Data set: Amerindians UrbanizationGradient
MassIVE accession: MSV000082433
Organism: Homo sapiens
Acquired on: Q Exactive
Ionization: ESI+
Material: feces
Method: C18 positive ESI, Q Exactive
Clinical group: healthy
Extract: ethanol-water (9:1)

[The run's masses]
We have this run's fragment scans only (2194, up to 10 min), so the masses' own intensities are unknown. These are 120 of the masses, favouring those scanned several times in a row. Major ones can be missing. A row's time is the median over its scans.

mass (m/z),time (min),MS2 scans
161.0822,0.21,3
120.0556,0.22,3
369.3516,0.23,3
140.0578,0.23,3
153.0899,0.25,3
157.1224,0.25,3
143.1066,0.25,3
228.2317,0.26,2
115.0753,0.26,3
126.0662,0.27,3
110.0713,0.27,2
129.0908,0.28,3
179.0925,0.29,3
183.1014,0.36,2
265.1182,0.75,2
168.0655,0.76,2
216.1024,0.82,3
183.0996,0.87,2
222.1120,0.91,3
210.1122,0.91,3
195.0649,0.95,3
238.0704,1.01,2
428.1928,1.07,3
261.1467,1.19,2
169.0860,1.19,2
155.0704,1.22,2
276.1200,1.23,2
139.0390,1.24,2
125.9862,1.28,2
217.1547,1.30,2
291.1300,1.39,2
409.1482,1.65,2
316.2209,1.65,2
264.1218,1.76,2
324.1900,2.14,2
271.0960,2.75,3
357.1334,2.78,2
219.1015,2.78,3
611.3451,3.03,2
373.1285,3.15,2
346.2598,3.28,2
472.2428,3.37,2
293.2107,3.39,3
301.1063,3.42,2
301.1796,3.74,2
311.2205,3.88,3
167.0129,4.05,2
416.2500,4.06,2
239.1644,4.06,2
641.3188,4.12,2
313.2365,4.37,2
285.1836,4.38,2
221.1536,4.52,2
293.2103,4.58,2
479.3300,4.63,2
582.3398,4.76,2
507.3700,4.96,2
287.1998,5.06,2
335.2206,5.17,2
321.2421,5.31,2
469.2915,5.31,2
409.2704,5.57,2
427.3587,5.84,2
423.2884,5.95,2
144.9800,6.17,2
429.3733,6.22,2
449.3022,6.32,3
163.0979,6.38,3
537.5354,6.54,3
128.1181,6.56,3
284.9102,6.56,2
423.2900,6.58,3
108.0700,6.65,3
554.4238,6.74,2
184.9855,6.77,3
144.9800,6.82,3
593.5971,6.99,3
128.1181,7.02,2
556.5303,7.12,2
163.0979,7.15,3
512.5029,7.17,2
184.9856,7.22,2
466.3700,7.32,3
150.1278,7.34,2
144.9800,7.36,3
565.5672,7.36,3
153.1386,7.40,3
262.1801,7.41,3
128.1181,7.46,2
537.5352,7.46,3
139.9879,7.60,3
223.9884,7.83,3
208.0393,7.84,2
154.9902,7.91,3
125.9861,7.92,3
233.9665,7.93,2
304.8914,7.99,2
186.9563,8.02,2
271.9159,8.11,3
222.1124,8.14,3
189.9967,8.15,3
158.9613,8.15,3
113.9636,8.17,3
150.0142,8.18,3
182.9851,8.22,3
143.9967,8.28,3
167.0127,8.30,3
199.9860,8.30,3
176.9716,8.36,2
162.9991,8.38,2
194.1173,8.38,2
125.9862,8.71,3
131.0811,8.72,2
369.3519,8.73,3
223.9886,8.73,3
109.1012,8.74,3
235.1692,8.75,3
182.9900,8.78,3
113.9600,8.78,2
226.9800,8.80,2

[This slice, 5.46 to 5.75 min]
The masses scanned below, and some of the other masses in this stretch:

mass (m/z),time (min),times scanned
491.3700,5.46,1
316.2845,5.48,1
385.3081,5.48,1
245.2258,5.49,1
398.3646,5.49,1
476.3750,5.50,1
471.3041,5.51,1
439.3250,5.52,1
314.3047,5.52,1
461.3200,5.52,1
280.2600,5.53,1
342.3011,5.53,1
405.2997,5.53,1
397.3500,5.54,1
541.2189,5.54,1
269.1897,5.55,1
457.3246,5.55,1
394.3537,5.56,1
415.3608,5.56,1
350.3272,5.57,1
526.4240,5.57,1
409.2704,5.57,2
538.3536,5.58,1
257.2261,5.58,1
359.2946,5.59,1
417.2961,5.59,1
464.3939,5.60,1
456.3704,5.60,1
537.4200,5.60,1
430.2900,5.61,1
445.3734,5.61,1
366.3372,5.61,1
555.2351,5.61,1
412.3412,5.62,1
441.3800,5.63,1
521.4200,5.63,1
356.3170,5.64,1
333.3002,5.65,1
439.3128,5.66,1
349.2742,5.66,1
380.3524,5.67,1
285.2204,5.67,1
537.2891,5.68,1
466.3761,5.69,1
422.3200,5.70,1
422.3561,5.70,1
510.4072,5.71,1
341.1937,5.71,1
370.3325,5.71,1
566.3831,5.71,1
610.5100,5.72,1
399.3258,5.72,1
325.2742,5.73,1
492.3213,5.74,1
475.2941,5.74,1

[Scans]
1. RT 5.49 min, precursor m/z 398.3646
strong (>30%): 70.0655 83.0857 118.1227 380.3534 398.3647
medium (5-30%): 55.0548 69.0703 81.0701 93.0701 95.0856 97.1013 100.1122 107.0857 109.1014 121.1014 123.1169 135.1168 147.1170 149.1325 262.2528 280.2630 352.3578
Ion formula probably C24H48NO3+.
Peak formulas, by exact mass: 398.3647 C24H48NO3+ precursor; 380.3534 C24H46NO2+ (H2O lost); 352.3578 C23H46NO+ (CH2O2 lost); 280.2630 C18H34NO+ (C6H14O2 lost); 149.1325 C11H17+; 147.1170 C11H15+; 135.1168 C10H15+; 123.1169 C9H15+; 118.1227 C6H16NO+; 109.1014 C8H13+; 107.0857 C8H11+; 100.1122 C6H14N+; 97.1013 C7H13+; 95.0856 C7H11+; 93.0701 C7H9+; 83.0857 C6H11+; 81.0701 C6H9+; 70.0655 C4H8N+; 69.0703 C5H9+; 55.0548 C4H7+

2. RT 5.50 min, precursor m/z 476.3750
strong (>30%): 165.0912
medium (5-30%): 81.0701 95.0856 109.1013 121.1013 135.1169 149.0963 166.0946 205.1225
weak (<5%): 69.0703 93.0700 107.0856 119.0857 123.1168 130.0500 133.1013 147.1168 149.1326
Likely formula C29H46O4 ([M+NH4]+, ion C29H50NO4+). Class: Prenol lipids.
Peak formulas, by exact mass: 205.1225 C13H17O2+; 165.0912 C10H13O2+; 149.0963 C10H13O+; 135.1169 C10H15+; 123.1168 C9H15+; 109.1013 C8H13+; 107.0856 C8H11+; 95.0856 C7H11+; 81.0701 C6H9+

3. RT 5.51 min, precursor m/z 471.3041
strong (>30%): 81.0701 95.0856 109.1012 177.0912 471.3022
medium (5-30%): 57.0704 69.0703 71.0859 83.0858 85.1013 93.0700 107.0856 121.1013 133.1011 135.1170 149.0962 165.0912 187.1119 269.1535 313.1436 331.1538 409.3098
Low-mass fragments fit 135.1170 C10H15+, 133.1011 C10H13+, 109.1012 C8H13+, 107.0856 C8H11+, 95.0856 C7H11+, 93.0700 C7H9+, 85.1013 C6H13+, 83.0858 C6H11+, 81.0701 C6H9+, 71.0859 C5H11+, 69.0703 C5H9+, 57.0704 C4H9+.

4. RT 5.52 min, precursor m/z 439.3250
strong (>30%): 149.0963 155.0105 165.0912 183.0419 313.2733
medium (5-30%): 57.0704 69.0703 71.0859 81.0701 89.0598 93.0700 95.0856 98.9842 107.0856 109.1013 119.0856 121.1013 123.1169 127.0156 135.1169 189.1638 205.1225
Low-mass fragments fit 135.1169 C10H15+, 123.1169 C9H15+, 119.0856 C9H11+, 109.1013 C8H13+, 107.0856 C8H11+, 95.0856 C7H11+, 93.0700 C7H9+, 89.0598 C4H9O2+, 81.0701 C6H9+, 71.0859 C5H11+, 69.0703 C5H9+, 57.0704 C4H9+.

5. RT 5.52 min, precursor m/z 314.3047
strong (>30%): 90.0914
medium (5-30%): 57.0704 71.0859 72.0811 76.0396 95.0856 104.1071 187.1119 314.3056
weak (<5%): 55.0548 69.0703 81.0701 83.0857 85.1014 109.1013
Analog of Pentadecanoyl Ethanolamide (CCCCCCCCCCCCCCC(=O)NCCO); mass difference +28.0313, +C2H4. That gives C19H39NO2 ([M+H]+). The link is tentative.
Peak formulas, by exact mass: 314.3056 C19H40NO2+ precursor; 109.1013 C8H13+; 95.0856 C7H11+; 90.0914 C4H12NO+; 85.1014 C6H13+; 83.0857 C6H11+; 81.0701 C6H9+; 71.0859 C5H11+; 69.0703 C5H9+; 57.0704 C4H9+; 55.0548 C4H7+

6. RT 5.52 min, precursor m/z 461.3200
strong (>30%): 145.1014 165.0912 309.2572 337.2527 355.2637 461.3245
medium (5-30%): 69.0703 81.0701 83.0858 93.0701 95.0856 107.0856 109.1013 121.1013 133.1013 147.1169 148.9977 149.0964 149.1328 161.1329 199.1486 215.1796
Low-mass fragments fit 161.1329 C12H17+, 149.1328 C11H17+, 147.1169 C11H15+, 145.1014 C11H13+, 133.1013 C10H13+, 109.1013 C8H13+, 107.0856 C8H11+, 95.0856 C7H11+, 93.0701 C7H9+, 83.0858 C6H11+, 81.0701 C6H9+, 69.0703 C5H9+.

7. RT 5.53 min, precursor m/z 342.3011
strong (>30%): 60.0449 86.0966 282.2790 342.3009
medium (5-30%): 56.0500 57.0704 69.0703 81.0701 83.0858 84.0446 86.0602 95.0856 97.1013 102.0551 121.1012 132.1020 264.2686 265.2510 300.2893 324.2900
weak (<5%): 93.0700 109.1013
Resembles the [M+H]+ spectrum of Cer 20:0;O3 (m/z 360.3108); the precursor differs by -H2O. Ion formula C20H40NO3+. Reads as water lost: an anhydro form, or an in-source dehydration ion of the same compound. The scaffold is a hypothesis.
Peak formulas, by exact mass: 342.3009 C20H40NO3+ precursor; 324.2900 C20H38NO2+ (H2O lost); 300.2893 C18H38NO2+ (C2H2O lost); 282.2790 C18H36NO+ (C2H4O2 lost); 264.2686 C18H34N+ (C2H6O3 lost); 109.1013 C8H13+; 102.0551 C4H8NO2+; 97.1013 C7H13+; 95.0856 C7H11+; 93.0700 C7H9+; 86.0602 C4H8NO+; 84.0446 C4H6NO+; 83.0858 C6H11+; 81.0701 C6H9+; 69.0703 C5H9+; 60.0449 C2H6NO+; 57.0704 C4H9+; 56.0500 C3H6N+

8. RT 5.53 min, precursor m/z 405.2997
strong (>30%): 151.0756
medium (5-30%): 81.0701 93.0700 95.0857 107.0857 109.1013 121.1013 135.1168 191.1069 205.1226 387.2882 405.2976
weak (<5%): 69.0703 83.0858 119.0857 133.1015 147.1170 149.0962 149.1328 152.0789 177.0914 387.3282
Ion formula C25H41O4+; adduct and structure open.
Peak formulas, by exact mass: 405.2976 C25H41O4+ precursor; 387.2882 C25H39O3+ (H2O lost); 205.1226 C13H17O2+; 191.1069 C12H15O2+; 151.0756 C9H11O2+; 135.1168 C10H15+; 119.0857 C9H11+; 109.1013 C8H13+; 107.0857 C8H11+; 95.0857 C7H11+; 93.0700 C7H9+; 83.0858 C6H11+; 81.0701 C6H9+

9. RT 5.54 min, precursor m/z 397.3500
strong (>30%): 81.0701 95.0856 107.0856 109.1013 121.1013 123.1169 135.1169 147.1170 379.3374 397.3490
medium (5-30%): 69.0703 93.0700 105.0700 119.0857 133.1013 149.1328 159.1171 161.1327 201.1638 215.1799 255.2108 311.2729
Low-mass fragments fit 161.1327 C12H17+, 159.1171 C12H15+, 149.1328 C11H17+, 147.1170 C11H15+, 135.1169 C10H15+, 133.1013 C10H13+, 123.1169 C9H15+, 119.0857 C9H11+, 109.1013 C8H13+, 107.0856 C8H11+, 105.0700 C8H9+, 95.0856 C7H11+, 93.0700 C7H9+, 81.0701 C6H9+, 69.0703 C5H9+.

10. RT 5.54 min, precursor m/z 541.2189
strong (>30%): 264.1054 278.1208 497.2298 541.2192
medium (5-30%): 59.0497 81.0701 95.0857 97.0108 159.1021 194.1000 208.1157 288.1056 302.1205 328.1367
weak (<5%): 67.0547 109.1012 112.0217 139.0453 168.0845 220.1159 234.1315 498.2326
Ion formula probably C29H37N2O4S2+.
Chance of each structure for C29H36N2O4S2 [M+H]+: 0.10 COc1ccc(CCN(Cc2cccs2)C(=O)CN(C(=O)Cc2cccs2)C2CCCCC2)cc1OC; 0.90 none of these
Peak formulas, by exact mass: 541.2192 C29H37N2O4S2+ precursor; 497.2298 C28H37N2O2S2+ (CO2 lost); 328.1367 C19H22NO2S+; 302.1205 C17H20NO2S+; 288.1056 C16H18NO2S+; 278.1208 C15H20NO2S+; 264.1054 C14H18NO2S+; 234.1315 C14H20NS+; 220.1159 C13H18NS+; 208.1157 C12H18NS+; 194.1000 C11H16NS+; 168.0845 C9H14NS+; 159.1021 C8H15O3+; 112.0217 C5H6NS+; 109.1012 C8H13+; 97.0108 C5H5S+; 95.0857 C7H11+; 81.0701 C6H9+; 67.0547 C5H7+; 59.0497 C3H7O+

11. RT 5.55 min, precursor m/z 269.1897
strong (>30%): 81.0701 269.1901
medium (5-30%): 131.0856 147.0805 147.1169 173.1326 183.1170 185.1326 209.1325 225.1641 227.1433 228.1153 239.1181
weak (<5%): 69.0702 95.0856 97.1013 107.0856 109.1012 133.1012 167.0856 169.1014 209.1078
Ion formula C19H25O+; adduct and structure open.
Peak formulas, by exact mass: 269.1901 C19H25O+ precursor; 227.1433 C16H19O+ (C3H6 lost); 225.1641 C17H21+ (C2H4O lost); 209.1325 C16H17+ (C3H8O lost); 185.1326 C14H17+ (C5H8O lost); 183.1170 C14H15+ (C5H10O lost); 173.1326 C13H17+ (C6H8O lost); 169.1014 C13H13+ (C6H12O lost); 167.0856 C13H11+ (C6H14O lost); 147.1169 C11H15+ (C8H10O lost); 147.0805 C10H11O+ (C9H14 lost); 133.1012 C10H13+ (C9H12O lost); 131.0856 C10H11+ (C9H14O lost); 109.1012 C8H13+ (C11H12O lost); 107.0856 C8H11+ (C11H14O lost); 97.1013 C7H13+ (C12H12O lost); 95.0856 C7H11+ (C12H14O lost); 81.0701 C6H9+ (C13H16O lost); 69.0702 C5H9+

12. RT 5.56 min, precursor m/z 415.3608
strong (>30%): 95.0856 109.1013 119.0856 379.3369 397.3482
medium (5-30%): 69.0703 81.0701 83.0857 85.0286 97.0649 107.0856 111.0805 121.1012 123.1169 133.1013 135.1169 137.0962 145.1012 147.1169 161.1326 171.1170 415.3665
Ion formula probably C24H48NO4+. The selected precursor is its M+1 isotope peak.

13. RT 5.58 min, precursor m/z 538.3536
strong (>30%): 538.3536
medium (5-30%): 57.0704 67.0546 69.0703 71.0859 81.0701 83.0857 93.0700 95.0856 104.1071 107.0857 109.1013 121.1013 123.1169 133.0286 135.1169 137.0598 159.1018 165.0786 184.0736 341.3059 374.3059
Low-mass fragments fit 135.1169 C10H15+, 123.1169 C9H15+, 109.1013 C8H13+, 107.0857 C8H11+, 104.1071 C5H14NO+, 95.0856 C7H11+, 93.0700 C7H9+, 83.0857 C6H11+, 81.0701 C6H9+, 71.0859 C5H11+, 69.0703 C5H9+, 67.0546 C5H7+, 57.0704 C4H9+. Often a marker: 104.1071 (choline); isomers are possible. Formula candidates: C33H48NO5+, score 0.41.

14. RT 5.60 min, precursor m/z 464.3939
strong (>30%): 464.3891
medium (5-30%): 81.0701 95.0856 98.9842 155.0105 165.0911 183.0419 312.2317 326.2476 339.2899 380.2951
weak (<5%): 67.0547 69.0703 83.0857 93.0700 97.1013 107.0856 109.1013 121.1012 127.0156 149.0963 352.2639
Low-mass fragments fit 109.1013 C8H13+, 107.0856 C8H11+, 97.1013 C7H13+, 95.0856 C7H11+, 93.0700 C7H9+, 83.0857 C6H11+, 81.0701 C6H9+, 69.0703 C5H9+, 67.0547 C5H7+.

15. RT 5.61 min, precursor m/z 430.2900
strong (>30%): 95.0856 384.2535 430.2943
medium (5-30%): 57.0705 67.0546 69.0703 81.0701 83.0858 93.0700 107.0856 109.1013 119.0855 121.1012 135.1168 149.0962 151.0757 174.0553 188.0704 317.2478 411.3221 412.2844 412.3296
Low-mass fragments fit 135.1168 C10H15+, 119.0855 C9H11+, 109.1013 C8H13+, 107.0856 C8H11+, 95.0856 C7H11+, 93.0700 C7H9+, 83.0858 C6H11+, 81.0701 C6H9+, 69.0703 C5H9+, 67.0546 C5H7+, 57.0705 C4H9+.

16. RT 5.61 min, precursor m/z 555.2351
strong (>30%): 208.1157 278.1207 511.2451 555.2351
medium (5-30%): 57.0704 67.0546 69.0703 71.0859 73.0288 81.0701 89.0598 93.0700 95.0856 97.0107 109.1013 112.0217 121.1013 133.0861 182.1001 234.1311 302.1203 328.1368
Possibly a dimer of the ion at 278.1207. Losses from the precursor: CO2 to 511.2451. Low-mass fragments fit 109.1013 C8H13+, 95.0856 C7H11+, 93.0700 C7H9+, 89.0598 C4H9O2+, 81.0701 C6H9+, 73.0288 C3H5O2+, 71.0859 C5H11+, 69.0703 C5H9+, 67.0546 C5H7+, 57.0704 C4H9+.

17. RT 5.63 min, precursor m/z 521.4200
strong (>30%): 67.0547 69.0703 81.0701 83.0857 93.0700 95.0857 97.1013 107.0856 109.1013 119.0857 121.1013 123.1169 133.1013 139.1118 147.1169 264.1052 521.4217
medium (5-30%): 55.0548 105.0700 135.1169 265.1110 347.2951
Ion formula C32H57O5+; adduct and structure open.
Peak formulas, by exact mass: 521.4217 C32H57O5+ precursor; 347.2951 C23H39O2+ (C9H18O3 lost); 147.1169 C11H15+; 139.1118 C9H15O+; 135.1169 C10H15+; 133.1013 C10H13+; 123.1169 C9H15+; 119.0857 C9H11+; 109.1013 C8H13+; 107.0856 C8H11+; 105.0700 C8H9+; 97.1013 C7H13+; 95.0857 C7H11+; 93.0700 C7H9+; 83.0857 C6H11+; 81.0701 C6H9+; 69.0703 C5H9+; 67.0547 C5H7+; 55.0548 C4H7+

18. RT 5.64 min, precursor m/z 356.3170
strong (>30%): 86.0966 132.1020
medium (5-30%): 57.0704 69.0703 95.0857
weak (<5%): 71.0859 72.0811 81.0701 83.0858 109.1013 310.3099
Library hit: CCCCCCCCCCCCCCC(=O)NC(CC(C)C)C(=O)O; C21H41NO3; [M+H]+. The spectrum does not place double bonds or branches.
Peak formulas, by exact mass: 310.3099 C20H40NO+ (CH2O2 lost); 132.1020 C6H14NO2+; 109.1013 C8H13+; 95.0857 C7H11+; 86.0966 C5H12N+; 83.0858 C6H11+; 81.0701 C6H9+; 72.0811 C4H10N+; 71.0859 C5H11+; 69.0703 C5H9+; 57.0704 C4H9+

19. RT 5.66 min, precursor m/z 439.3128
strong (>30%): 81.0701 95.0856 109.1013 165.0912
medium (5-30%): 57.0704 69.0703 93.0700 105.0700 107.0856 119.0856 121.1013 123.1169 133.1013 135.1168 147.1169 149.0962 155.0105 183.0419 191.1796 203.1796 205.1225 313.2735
Low-mass fragments fit 147.1169 C11H15+, 135.1168 C10H15+, 133.1013 C10H13+, 123.1169 C9H15+, 119.0856 C9H11+, 109.1013 C8H13+, 107.0856 C8H11+, 105.0700 C8H9+, 95.0856 C7H11+, 93.0700 C7H9+, 81.0701 C6H9+, 69.0703 C5H9+, 57.0704 C4H9+.

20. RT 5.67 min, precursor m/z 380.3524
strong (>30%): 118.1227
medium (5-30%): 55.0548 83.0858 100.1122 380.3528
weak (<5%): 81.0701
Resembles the [M+H]+ spectrum of NAE 18:2 (m/z 324.2897); the precursor differs by +C4H8. That gives C24H45NO2 ([M+H]+). Probably C4H8 more (longer chain); the site is not known. The formula is firmer than the structure.
Peak formulas, by exact mass: 380.3528 C24H46NO2+ precursor; 118.1227 C6H16NO+; 83.0858 C6H11+; 81.0701 C6H9+; 55.0548 C4H7+

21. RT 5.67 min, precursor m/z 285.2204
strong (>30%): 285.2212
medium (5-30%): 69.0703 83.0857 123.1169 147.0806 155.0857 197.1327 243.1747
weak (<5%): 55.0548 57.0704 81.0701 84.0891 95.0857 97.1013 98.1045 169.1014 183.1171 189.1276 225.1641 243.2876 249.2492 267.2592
Likely formula C20H28O ([M+H]+, ion C20H29O+). Class: Prenol lipids.
Chance of each structure for C20H28O [M+H]+: 0.49 7-Dehydroabietanone, CC(C)c1ccc2c(c1)C(=O)CC1C(C)(C)CCCC21C; 0.51 none of these
Peak formulas, by exact mass: 285.2212 C20H29O+ precursor; 243.1747 C17H23O+ (C3H6 lost); 225.1641 C17H21+ (C3H8O lost); 197.1327 C15H17+ (C5H12O lost); 189.1276 C13H17O+ (C7H12 lost); 183.1171 C14H15+ (C6H14O lost); 169.1014 C13H13+ (C7H16O lost); 155.0857 C12H11+ (C8H18O lost); 147.0806 C10H11O+ (C10H18 lost); 123.1169 C9H15+ (C11H14O lost); 97.1013 C7H13+ (C13H16O lost); 95.0857 C7H11+ (C13H18O lost); 83.0857 C6H11+; 81.0701 C6H9+; 69.0703 C5H9+; 57.0704 C4H9+; 55.0548 C4H7+

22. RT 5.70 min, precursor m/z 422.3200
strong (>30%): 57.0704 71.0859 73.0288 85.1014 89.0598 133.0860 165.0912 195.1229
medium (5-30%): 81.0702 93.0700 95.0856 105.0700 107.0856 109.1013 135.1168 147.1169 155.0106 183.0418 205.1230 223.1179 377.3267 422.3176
Low-mass fragments fit 147.1169 C11H15+, 135.1168 C10H15+, 109.1013 C8H13+, 107.0856 C8H11+, 105.0700 C8H9+, 95.0856 C7H11+, 93.0700 C7H9+, 89.0598 C4H9O2+, 85.1014 C6H13+, 81.0702 C6H9+, 73.0288 C3H5O2+, 71.0859 C5H11+, 57.0704 C4H9+. Often a marker: 89.0598 (polyethylene glycol unit); isomers are possible.

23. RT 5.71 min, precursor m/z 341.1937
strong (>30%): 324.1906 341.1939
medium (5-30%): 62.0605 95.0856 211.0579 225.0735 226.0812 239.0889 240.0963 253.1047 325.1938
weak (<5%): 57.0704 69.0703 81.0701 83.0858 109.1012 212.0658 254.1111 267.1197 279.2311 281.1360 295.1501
Ion formula probably C16H30NaO6+. This spectrum alone may not be enough to confirm it.
Peak formulas, by exact mass: 341.1939 C16H30NaO6+ precursor; 281.1360 C13H22NaO5+ (C3H8O lost); 267.1197 C12H20NaO5+ (C4H10O lost); 253.1047 C11H18NaO5+ (C5H12O lost); 239.0889 C10H16NaO5+ (C6H14O lost); 225.0735 C9H14NaO5+ (C7H16O lost); 211.0579 C8H12NaO5+ (C8H18O lost); 109.1012 C8H13+; 95.0856 C7H11+; 83.0858 C6H11+; 81.0701 C6H9+; 69.0703 C5H9+; 57.0704 C4H9+

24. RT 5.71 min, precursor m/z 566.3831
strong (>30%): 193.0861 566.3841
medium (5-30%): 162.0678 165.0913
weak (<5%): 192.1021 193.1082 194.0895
Formula candidates: C35H52NO5+, score 0.41.

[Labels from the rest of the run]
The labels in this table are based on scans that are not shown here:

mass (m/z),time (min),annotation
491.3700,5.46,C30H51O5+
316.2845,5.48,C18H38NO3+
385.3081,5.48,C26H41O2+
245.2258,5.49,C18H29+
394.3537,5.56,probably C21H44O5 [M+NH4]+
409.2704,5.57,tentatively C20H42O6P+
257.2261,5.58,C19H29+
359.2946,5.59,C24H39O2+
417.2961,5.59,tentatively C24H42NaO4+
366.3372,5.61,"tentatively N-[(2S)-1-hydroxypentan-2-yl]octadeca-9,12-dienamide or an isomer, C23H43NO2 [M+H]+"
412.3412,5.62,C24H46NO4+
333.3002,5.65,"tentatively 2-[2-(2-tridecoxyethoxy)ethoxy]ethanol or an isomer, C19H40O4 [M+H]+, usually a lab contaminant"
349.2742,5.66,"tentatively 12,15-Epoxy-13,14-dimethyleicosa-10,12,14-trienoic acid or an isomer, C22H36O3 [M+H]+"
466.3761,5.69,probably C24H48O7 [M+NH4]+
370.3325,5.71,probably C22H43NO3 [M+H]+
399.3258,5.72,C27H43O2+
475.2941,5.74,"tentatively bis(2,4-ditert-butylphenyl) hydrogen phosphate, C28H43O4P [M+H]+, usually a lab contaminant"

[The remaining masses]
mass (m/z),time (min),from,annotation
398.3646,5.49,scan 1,tentatively C24H48NO3+
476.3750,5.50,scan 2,probably C29H46O4 [M+NH4]+
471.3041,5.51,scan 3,not assigned
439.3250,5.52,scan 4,not assigned
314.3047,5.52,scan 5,probably C19H39NO2 [M+H]+
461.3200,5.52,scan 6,not assigned
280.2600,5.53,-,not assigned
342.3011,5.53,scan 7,C20H40NO3+
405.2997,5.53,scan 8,C25H41O4+
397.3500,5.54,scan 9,not assigned
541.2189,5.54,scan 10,tentatively C29H37N2O4S2+
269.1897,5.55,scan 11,C19H25O+
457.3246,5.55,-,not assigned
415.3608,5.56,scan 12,perhaps an isotope peak of C24H48NO4+
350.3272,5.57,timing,"probably [M+NH4]+ of the molecule that gives 333.3002 (tentatively 2-[2-(2-tridecoxyethoxy)ethoxy]ethanol or an isomer), usually a lab contaminant"
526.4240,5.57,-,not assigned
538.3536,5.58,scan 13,not assigned
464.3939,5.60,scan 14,not assigned
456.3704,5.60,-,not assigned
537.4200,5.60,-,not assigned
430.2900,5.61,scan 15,not assigned
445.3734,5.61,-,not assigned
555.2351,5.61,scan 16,not assigned
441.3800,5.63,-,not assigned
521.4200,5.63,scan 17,C32H57O5+
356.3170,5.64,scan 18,"putatively CCCCCCCCCCCCCCC(=O)NC(CC(C)C)C(=O)O or an isomer, C21H41NO3 [M+H]+"
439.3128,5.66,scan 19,not assigned
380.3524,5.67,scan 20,probably C24H45NO2 [M+H]+
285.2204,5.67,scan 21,probably C20H28O [M+H]+
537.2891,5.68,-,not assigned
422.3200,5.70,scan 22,not assigned
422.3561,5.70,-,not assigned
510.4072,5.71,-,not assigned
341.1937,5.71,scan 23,tentatively C16H30NaO6+
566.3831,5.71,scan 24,not assigned
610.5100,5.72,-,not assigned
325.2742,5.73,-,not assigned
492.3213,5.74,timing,"probably [M+NH4]+ of the molecule that gives 475.2941 (C28H43O4P), usually a lab contaminant"

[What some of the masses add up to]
- At 5.65 min, 2 masses probably come from one molecule, tentatively 2-[2-(2-tridecoxyethoxy)ethoxy]ethanol or an isomer (C19H40O4), usually a lab contaminant: 333.3002 [M+H]+ and 350.3272 [M+NH4]+.
- At 5.74 min, 2 masses probably come from one molecule, tentatively bis(2,4-ditert-butylphenyl) hydrogen phosphate (C28H43O4P), usually a lab contaminant: 475.2941 [M+H]+ and 492.3213 [M+NH4]+.